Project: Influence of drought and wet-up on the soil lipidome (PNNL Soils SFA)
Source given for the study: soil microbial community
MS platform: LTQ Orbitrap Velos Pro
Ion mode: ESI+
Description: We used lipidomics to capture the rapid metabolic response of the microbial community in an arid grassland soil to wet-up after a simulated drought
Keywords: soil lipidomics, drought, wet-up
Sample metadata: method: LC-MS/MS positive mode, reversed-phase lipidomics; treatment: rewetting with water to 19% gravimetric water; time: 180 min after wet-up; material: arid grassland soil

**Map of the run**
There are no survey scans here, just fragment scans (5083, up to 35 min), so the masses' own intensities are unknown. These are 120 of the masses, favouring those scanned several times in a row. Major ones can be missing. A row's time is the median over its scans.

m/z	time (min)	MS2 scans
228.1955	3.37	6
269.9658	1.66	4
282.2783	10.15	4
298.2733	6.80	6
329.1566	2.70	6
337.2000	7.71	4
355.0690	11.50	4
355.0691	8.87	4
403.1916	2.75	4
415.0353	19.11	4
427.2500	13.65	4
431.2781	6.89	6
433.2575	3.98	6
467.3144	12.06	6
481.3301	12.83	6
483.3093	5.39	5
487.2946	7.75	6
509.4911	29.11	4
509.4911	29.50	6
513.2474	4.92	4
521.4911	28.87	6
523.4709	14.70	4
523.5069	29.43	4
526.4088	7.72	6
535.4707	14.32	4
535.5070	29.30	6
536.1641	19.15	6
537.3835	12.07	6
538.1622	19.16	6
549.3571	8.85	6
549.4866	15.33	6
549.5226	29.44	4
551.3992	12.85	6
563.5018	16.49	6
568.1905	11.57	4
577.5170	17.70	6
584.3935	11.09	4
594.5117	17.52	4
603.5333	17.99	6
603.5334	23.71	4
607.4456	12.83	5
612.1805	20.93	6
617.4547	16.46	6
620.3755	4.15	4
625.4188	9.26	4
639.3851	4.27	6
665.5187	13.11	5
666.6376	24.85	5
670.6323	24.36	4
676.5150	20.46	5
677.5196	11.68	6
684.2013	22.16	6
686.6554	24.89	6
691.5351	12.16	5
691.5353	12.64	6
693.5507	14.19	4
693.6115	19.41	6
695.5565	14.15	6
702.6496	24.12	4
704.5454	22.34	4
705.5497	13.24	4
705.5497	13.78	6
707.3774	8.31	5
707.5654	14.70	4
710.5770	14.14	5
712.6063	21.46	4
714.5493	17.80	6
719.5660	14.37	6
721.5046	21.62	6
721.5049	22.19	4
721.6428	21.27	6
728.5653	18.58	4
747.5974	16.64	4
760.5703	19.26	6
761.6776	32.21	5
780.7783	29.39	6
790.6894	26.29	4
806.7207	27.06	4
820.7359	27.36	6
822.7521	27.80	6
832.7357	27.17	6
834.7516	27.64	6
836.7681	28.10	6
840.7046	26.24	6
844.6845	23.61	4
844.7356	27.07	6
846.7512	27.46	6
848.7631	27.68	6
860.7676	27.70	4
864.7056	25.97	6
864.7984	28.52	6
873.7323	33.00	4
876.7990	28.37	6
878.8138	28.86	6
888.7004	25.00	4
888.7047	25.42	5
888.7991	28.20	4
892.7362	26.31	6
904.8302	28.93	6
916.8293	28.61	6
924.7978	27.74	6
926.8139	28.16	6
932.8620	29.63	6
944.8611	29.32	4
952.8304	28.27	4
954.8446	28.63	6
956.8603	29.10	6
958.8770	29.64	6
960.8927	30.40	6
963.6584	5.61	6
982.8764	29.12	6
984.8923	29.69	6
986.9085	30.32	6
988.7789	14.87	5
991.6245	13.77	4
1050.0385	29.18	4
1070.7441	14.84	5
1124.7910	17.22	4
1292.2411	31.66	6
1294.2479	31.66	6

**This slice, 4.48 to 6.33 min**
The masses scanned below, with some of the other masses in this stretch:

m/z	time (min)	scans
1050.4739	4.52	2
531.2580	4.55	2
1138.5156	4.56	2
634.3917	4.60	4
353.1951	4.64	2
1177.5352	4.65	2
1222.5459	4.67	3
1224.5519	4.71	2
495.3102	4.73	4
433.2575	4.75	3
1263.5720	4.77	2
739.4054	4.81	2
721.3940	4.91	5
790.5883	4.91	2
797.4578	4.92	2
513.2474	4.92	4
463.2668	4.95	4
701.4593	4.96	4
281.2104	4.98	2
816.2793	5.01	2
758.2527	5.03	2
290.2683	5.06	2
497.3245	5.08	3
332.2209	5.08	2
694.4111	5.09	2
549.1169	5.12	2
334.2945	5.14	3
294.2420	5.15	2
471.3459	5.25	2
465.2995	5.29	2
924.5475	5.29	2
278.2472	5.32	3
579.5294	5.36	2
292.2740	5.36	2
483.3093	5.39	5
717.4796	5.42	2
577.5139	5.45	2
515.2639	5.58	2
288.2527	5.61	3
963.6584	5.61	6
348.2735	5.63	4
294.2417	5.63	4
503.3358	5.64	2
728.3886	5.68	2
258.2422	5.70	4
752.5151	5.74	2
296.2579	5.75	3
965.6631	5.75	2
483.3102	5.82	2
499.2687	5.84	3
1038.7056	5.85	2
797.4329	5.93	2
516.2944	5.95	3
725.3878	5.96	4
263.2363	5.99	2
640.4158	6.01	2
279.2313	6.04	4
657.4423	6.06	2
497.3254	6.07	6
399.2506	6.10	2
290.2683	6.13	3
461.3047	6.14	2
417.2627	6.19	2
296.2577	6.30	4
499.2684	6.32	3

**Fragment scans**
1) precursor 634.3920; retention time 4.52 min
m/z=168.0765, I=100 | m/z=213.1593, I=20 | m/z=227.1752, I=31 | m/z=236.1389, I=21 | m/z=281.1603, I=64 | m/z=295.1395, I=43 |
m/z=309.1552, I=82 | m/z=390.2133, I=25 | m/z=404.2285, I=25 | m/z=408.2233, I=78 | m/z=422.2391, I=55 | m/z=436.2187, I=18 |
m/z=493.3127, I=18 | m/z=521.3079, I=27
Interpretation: Likely formula C31H51N7O7 ([M+H]+, ion C31H52N7O7+).
Assigned peaks:
168.0765: C7H10N3O2+
213.1593: C11H21N2O2+
227.1752: C12H23N2O2+
236.1389: C12H18N3O2+
281.1603: C13H21N4O3+
295.1395: C13H19N4O4+
309.1552: C14H21N4O4+
390.2133: C19H28N5O4+
404.2285: C20H30N5O4+
408.2233: C19H30N5O5+
422.2391: C20H32N5O5+
436.2187: C20H30N5O6+
521.3079: C25H41N6O6+

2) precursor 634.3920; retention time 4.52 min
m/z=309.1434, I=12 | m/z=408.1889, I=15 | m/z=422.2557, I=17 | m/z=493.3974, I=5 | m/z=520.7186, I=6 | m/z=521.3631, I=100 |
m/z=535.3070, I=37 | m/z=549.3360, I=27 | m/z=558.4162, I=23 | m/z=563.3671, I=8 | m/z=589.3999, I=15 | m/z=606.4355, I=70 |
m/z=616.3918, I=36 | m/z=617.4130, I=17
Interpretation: Tentative composition C31H52N7O7+. This scan alone may not settle the call.

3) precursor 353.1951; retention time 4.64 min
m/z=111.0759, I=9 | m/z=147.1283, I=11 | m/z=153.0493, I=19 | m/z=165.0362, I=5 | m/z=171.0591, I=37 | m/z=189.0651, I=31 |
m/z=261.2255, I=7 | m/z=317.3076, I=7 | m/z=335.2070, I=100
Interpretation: Composition C19H29O6+; not identified further. This scan alone may not settle the call. Some main peaks are unassigned, so the spectrum may be mixed.

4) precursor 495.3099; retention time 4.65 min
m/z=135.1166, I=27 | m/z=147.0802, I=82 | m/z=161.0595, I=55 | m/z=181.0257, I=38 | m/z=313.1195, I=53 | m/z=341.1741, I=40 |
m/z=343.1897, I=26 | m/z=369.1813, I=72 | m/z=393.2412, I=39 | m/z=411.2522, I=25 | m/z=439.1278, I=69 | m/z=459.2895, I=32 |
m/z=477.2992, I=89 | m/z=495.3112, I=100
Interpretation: Neutral losses: H2O to 477.2992, 2 H2O to 459.2895. Fragments with one fitting formula: 135.1166 C10H15+. No formula scored well. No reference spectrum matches.

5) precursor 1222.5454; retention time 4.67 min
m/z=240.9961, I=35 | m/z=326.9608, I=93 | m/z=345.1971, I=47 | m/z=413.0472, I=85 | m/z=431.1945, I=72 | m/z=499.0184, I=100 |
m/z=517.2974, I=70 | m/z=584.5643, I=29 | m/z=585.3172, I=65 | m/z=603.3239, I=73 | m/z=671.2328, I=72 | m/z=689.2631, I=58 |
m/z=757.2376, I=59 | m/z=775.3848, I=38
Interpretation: Tentative composition C56H88NO28+. Another ion of the same compound would help confirm this.
Assigned peaks:
240.9961: C9H5O8+
413.0472: C20H13O10+
431.1945: C23H29NO7+•
499.0184: C15H15O19+
517.2974: C26H45O10+
757.2376: C30H45O22+
775.3848: C41H59O14+

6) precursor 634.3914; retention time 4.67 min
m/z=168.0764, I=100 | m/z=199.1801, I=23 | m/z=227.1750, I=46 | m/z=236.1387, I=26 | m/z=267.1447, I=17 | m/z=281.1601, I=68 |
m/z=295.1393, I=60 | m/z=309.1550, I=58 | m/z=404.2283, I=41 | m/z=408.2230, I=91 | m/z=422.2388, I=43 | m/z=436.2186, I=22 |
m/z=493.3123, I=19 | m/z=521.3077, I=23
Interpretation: Likely formula C31H51N7O7 ([M+H]+, ion C31H52N7O7+).
Assigned peaks:
168.0764: C7H10N3O2+
199.1801: C11H23N2O+
227.1750: C12H23N2O2+
236.1387: C12H18N3O2+
267.1447: C12H19N4O3+
295.1393: C13H19N4O4+
309.1550: C14H21N4O4+
404.2283: C20H30N5O4+
408.2230: C19H30N5O5+
422.2388: C20H32N5O5+
436.2186: C20H30N5O6+
521.3077: C25H41N6O6+

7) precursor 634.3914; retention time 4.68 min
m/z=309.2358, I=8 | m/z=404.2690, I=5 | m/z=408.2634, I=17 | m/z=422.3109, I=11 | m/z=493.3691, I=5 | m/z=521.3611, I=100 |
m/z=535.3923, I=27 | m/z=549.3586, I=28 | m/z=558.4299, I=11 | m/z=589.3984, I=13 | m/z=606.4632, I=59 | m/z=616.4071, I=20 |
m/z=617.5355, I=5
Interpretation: Tentative composition C31H52N7O7+. This scan alone may not settle the call.

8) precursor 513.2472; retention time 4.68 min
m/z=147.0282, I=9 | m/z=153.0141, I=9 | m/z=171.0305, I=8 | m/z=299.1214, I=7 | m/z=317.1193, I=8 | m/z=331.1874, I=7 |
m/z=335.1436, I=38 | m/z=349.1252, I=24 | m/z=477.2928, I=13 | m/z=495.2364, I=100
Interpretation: Neutral losses: H2O to 495.2364. No formula scored well. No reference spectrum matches.

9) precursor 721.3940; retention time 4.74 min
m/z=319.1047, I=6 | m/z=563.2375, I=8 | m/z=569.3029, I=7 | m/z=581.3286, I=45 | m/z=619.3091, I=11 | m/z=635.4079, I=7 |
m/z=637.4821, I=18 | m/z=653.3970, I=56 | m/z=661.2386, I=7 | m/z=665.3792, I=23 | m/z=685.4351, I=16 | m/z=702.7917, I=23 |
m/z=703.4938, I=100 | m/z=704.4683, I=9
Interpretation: Tentative composition C43H53N4O6+. This scan alone may not settle the call.

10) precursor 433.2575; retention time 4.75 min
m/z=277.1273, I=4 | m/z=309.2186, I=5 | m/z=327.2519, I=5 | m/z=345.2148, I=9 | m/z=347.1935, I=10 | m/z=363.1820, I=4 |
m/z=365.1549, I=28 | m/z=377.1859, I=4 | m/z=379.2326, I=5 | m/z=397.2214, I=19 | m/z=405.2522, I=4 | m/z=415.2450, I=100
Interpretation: Tentative composition C25H37O6+.
Assigned peaks:
415.2450: C25H35O5+

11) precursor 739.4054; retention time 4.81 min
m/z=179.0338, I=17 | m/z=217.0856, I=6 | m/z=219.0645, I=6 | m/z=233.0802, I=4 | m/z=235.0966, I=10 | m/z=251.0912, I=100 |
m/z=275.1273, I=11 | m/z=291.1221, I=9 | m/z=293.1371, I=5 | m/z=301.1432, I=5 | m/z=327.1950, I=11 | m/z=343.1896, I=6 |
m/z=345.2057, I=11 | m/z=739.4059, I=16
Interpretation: Candidate ion formulas, none certain: C42H59O11+, score 0.19. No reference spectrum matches.

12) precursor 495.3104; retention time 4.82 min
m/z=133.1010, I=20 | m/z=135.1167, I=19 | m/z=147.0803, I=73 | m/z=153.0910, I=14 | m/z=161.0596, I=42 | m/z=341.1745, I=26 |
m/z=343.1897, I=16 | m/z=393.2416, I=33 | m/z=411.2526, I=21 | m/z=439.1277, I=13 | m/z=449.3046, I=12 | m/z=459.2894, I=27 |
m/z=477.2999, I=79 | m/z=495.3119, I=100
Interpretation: Neutral losses: H2O to 477.2999, 2 H2O to 459.2894, CH2O2 to 449.3046. Candidate ion formulas, none certain: C31H43O5+, score 0.86. Under C31H43O5+: assigned ions: 477.2999 C31H41O4+, 459.2894 C31H39O3+, 449.3046 C30H41O3+, 411.2526 C26H35O4+, 393.2416 C26H33O3+, 343.1897 C21H27O4+, 341.1745 C21H25O4+, 161.0596 C10H9O2+, 153.0910 C9H13O2+, 147.0803 C10H11O+, 135.1167 C10H15+, 133.1010 C10H13+. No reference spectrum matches.

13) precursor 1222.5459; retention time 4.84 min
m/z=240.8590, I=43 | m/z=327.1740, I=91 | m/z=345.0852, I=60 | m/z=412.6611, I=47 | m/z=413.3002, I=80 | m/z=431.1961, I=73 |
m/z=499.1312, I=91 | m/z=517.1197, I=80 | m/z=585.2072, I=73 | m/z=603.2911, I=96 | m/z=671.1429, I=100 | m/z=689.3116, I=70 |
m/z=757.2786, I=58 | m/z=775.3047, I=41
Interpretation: Tentative composition C56H88NO28+. Another ion of the same compound would help confirm this.

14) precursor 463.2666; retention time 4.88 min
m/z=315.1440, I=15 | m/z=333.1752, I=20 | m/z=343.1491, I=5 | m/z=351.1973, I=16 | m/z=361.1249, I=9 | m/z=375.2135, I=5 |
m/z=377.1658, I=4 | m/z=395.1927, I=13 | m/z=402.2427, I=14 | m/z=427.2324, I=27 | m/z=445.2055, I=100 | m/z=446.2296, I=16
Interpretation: Composition C26H39O7+; not identified further. This scan alone may not settle the call. Some main peaks are unassigned, so the spectrum may be mixed.

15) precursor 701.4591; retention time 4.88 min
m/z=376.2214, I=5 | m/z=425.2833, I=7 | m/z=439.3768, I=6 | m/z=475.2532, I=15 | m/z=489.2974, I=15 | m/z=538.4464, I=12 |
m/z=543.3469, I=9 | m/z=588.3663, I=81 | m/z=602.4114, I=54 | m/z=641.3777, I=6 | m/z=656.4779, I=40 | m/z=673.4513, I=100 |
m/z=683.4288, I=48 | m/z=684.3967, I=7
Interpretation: Tentative composition C37H61N6O7+.

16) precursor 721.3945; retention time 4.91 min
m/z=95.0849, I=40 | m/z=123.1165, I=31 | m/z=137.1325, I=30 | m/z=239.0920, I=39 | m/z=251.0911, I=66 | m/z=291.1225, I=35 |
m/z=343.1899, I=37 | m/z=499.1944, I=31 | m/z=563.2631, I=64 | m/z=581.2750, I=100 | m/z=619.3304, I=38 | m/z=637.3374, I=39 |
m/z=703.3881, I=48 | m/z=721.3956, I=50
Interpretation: Tentative composition C43H53N4O6+. This scan alone may not settle the call.
Assigned peaks:
95.0849: C7H11+
123.1165: C9H15+
137.1325: C10H17+
499.1944: C28H27N4O5+
563.2631: C34H35N4O4+
581.2750: C34H37N4O5+
619.3304: C40H45NO5+•
637.3374: C38H45N4O5+
721.3956: precursor

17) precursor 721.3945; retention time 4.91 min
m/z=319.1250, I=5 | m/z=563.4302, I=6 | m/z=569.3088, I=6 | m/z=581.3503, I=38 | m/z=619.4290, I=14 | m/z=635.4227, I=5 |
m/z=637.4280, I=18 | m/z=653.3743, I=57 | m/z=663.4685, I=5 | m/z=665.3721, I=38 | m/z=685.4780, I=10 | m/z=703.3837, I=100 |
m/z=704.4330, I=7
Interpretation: Tentative composition C43H53N4O6+.
Assigned peaks:
569.3088: C34H41N4O4+
665.3721: C42H51NO6+•
703.3837: C43H51N4O5+

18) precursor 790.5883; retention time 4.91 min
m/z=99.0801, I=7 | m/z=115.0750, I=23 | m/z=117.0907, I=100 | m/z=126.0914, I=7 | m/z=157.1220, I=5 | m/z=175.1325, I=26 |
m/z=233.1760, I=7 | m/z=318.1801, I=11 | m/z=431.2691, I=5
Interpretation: [M+NH4]+ of C39H80O14, probably CC(O)COC(C)COC(C)COC(C)COC(C)COC(C)COC(C)COC(C)COC(C)COC(C)COC(C)COC(C)COC(C)CO. Class: Organooxygen compounds.
Assigned peaks:
99.0801: C6H11O+
115.0750: C6H11O2+
117.0907: C6H13O2+
157.1220: C9H17O2+
175.1325: C9H19O3+
318.1801: C19H26O4+•
Candidates for C39H80O14 [M+NH4]+, with the chance of each:
CC(O)COC(C)COC(C)COC(C)COC(C)COC(C)COC(C)COC(C)COC(C)COC(C)COC(C)COC(C)COC(C)CO 73%
none of these 27%

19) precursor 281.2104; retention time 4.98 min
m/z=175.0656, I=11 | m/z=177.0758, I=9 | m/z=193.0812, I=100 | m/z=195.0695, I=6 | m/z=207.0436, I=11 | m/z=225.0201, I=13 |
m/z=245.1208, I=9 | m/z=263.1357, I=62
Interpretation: Composition C17H29O3+; not identified further. This scan alone may not settle the call. Some main peaks are unassigned, so the spectrum may be mixed.

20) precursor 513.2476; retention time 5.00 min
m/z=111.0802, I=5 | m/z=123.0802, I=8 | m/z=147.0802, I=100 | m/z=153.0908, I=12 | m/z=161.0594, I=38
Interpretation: Fragments with one fitting formula: 123.0802 C8H11O+. Candidate ion formulas, none certain: C29H37O8+, score 0.41. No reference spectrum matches.

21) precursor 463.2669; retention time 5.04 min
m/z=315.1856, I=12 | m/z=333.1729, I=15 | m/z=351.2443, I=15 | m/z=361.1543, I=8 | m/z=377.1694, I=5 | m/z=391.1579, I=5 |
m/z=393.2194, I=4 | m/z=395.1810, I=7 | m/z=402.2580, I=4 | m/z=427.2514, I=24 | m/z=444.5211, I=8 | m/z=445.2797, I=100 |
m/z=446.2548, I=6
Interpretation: Composition C26H39O7+; not identified further. This scan alone may not settle the call. Some main peaks are unassigned, so the spectrum may be mixed.

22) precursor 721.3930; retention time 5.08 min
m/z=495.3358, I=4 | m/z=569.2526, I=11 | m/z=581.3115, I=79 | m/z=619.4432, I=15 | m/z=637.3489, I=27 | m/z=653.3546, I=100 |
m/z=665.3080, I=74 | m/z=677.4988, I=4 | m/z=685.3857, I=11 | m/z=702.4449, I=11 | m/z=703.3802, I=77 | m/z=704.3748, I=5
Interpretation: Tentative composition C43H53N4O6+.
Assigned peaks:
495.3358: C34H43N2O+
569.2526: C33H35N3O6+•
581.3115: C35H41N4O4+
653.3546: C40H49N2O6+
703.3802: C43H51N4O5+

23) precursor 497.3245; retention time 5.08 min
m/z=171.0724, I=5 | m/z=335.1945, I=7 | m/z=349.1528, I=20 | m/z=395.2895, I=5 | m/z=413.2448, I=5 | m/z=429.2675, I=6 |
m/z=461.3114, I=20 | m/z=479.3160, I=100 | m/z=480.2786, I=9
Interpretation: Tentative composition C31H45O5+.
Assigned peaks:
413.2448: C29H33O2+
479.3160: C31H43O4+

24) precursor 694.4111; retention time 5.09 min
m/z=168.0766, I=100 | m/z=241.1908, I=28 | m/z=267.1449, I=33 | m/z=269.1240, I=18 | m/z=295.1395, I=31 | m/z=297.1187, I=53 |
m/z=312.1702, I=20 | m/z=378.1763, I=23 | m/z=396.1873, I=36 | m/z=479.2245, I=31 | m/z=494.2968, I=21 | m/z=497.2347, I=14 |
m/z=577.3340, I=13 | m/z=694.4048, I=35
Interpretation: Tentative composition C33H56N7O9+.
Assigned peaks:
168.0766: C7H10N3O2+
241.1908: C13H25N2O2+
267.1449: C12H19N4O3+
269.1240: C11H17N4O4+
312.1702: C18H22N3O2+
396.1873: C17H26N5O6+
494.2968: C24H40N5O6+
497.2347: C21H33N6O8+
694.4048: precursor

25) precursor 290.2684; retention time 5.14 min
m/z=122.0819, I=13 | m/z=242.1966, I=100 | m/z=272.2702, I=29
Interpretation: Tentative composition C16H36NO3+. This scan alone may not settle the call. Some main peaks are unassigned, so the spectrum may be mixed.

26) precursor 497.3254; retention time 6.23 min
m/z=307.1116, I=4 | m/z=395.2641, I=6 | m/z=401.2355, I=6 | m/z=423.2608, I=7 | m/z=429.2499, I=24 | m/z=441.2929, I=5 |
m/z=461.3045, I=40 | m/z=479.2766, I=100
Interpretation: Composition C31H45O5+; not identified further. This scan alone may not settle the call. Some main peaks are unassigned, so the spectrum may be mixed.

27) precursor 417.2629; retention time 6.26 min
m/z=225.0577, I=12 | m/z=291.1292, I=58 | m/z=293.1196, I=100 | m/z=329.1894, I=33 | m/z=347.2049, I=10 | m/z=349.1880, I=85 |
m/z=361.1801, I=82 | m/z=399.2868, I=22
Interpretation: Composition C25H37O5+; not identified further. This scan alone may not settle the call. Some main peaks are unassigned, so the spectrum may be mixed.

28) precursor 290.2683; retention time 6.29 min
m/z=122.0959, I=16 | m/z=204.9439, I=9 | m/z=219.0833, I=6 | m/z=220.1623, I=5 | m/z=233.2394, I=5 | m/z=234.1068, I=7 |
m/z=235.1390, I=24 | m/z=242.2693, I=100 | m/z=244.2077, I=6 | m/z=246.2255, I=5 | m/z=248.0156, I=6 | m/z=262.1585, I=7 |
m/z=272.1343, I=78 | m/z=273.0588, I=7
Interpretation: Tentative composition C16H36NO3+. This scan alone may not settle the call.

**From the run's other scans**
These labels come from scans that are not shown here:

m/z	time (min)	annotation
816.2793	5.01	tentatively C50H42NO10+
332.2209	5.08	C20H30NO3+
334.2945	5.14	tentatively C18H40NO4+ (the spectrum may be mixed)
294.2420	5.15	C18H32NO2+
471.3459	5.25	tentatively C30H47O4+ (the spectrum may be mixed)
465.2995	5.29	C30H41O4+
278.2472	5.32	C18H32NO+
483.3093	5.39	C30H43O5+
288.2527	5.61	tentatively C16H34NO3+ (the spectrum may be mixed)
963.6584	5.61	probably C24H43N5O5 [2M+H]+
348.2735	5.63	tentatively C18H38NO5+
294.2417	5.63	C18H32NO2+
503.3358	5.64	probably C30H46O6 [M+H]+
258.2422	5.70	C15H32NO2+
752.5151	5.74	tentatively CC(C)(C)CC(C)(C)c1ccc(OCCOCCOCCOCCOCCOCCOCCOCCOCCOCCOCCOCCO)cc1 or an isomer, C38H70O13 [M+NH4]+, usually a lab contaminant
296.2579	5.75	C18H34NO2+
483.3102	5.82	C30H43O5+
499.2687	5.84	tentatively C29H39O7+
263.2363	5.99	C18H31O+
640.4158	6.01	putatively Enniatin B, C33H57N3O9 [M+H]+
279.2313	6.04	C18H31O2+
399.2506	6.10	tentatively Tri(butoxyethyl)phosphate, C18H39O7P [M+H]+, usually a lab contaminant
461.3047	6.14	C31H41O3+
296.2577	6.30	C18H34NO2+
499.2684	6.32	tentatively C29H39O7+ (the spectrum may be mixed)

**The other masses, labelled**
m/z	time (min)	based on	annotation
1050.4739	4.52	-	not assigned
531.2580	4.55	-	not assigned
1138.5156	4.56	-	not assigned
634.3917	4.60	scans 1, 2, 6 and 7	probably C31H51N7O7 [M+H]+
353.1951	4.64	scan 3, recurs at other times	probably C19H29O6+ (the spectrum may be mixed) (perhaps background, or a peak's tail)
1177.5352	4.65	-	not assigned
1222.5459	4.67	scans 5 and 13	tentatively C56H88NO28+
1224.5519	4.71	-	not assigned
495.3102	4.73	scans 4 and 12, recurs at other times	not assigned (perhaps background, or a peak's tail)
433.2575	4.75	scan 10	tentatively C25H37O6+
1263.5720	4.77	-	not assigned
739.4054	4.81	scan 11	not assigned
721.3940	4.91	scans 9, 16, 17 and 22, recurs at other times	tentatively C43H53N4O6+ (perhaps background, or a peak's tail)
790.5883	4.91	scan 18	likely CC(O)COC(C)COC(C)COC(C)COC(C)COC(C)COC(C)COC(C)COC(C)COC(C)COC(C)COC(C)COC(C)CO, C39H80O14 [M+NH4]+, usually a lab contaminant
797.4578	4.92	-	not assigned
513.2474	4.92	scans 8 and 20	not assigned
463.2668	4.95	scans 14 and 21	probably C26H39O7+ (the spectrum may be mixed)
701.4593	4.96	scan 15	tentatively C37H61N6O7+
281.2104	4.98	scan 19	probably C17H29O3+ (the spectrum may be mixed)
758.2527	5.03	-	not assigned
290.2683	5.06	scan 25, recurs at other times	tentatively C16H36NO3+ (the spectrum may be mixed) (perhaps background, or a peak's tail)
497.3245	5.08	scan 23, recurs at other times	tentatively C31H45O5+ (perhaps background, or a peak's tail)
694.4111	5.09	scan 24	tentatively C33H56N7O9+
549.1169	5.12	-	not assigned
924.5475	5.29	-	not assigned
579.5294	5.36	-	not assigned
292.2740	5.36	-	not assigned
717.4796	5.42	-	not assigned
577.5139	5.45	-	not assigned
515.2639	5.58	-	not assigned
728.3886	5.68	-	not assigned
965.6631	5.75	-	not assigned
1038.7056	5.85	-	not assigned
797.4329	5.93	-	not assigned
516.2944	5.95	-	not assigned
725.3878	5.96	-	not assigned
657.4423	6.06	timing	probably [M+NH4]+ of the molecule that gives 640.4158 (putatively Enniatin B)
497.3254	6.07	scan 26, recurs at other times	probably C31H45O5+ (the spectrum may be mixed) (perhaps background, or a peak's tail)
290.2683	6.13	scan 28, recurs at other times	tentatively C16H36NO3+ (perhaps background, or a peak's tail)
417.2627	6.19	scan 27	probably C25H37O5+ (the spectrum may be mixed)

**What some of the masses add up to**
- At 6.01 min, 2 masses probably come from one molecule, putatively Enniatin B (C33H57N3O9): 640.4158 [M+H]+ and 657.4423 [M+NH4]+.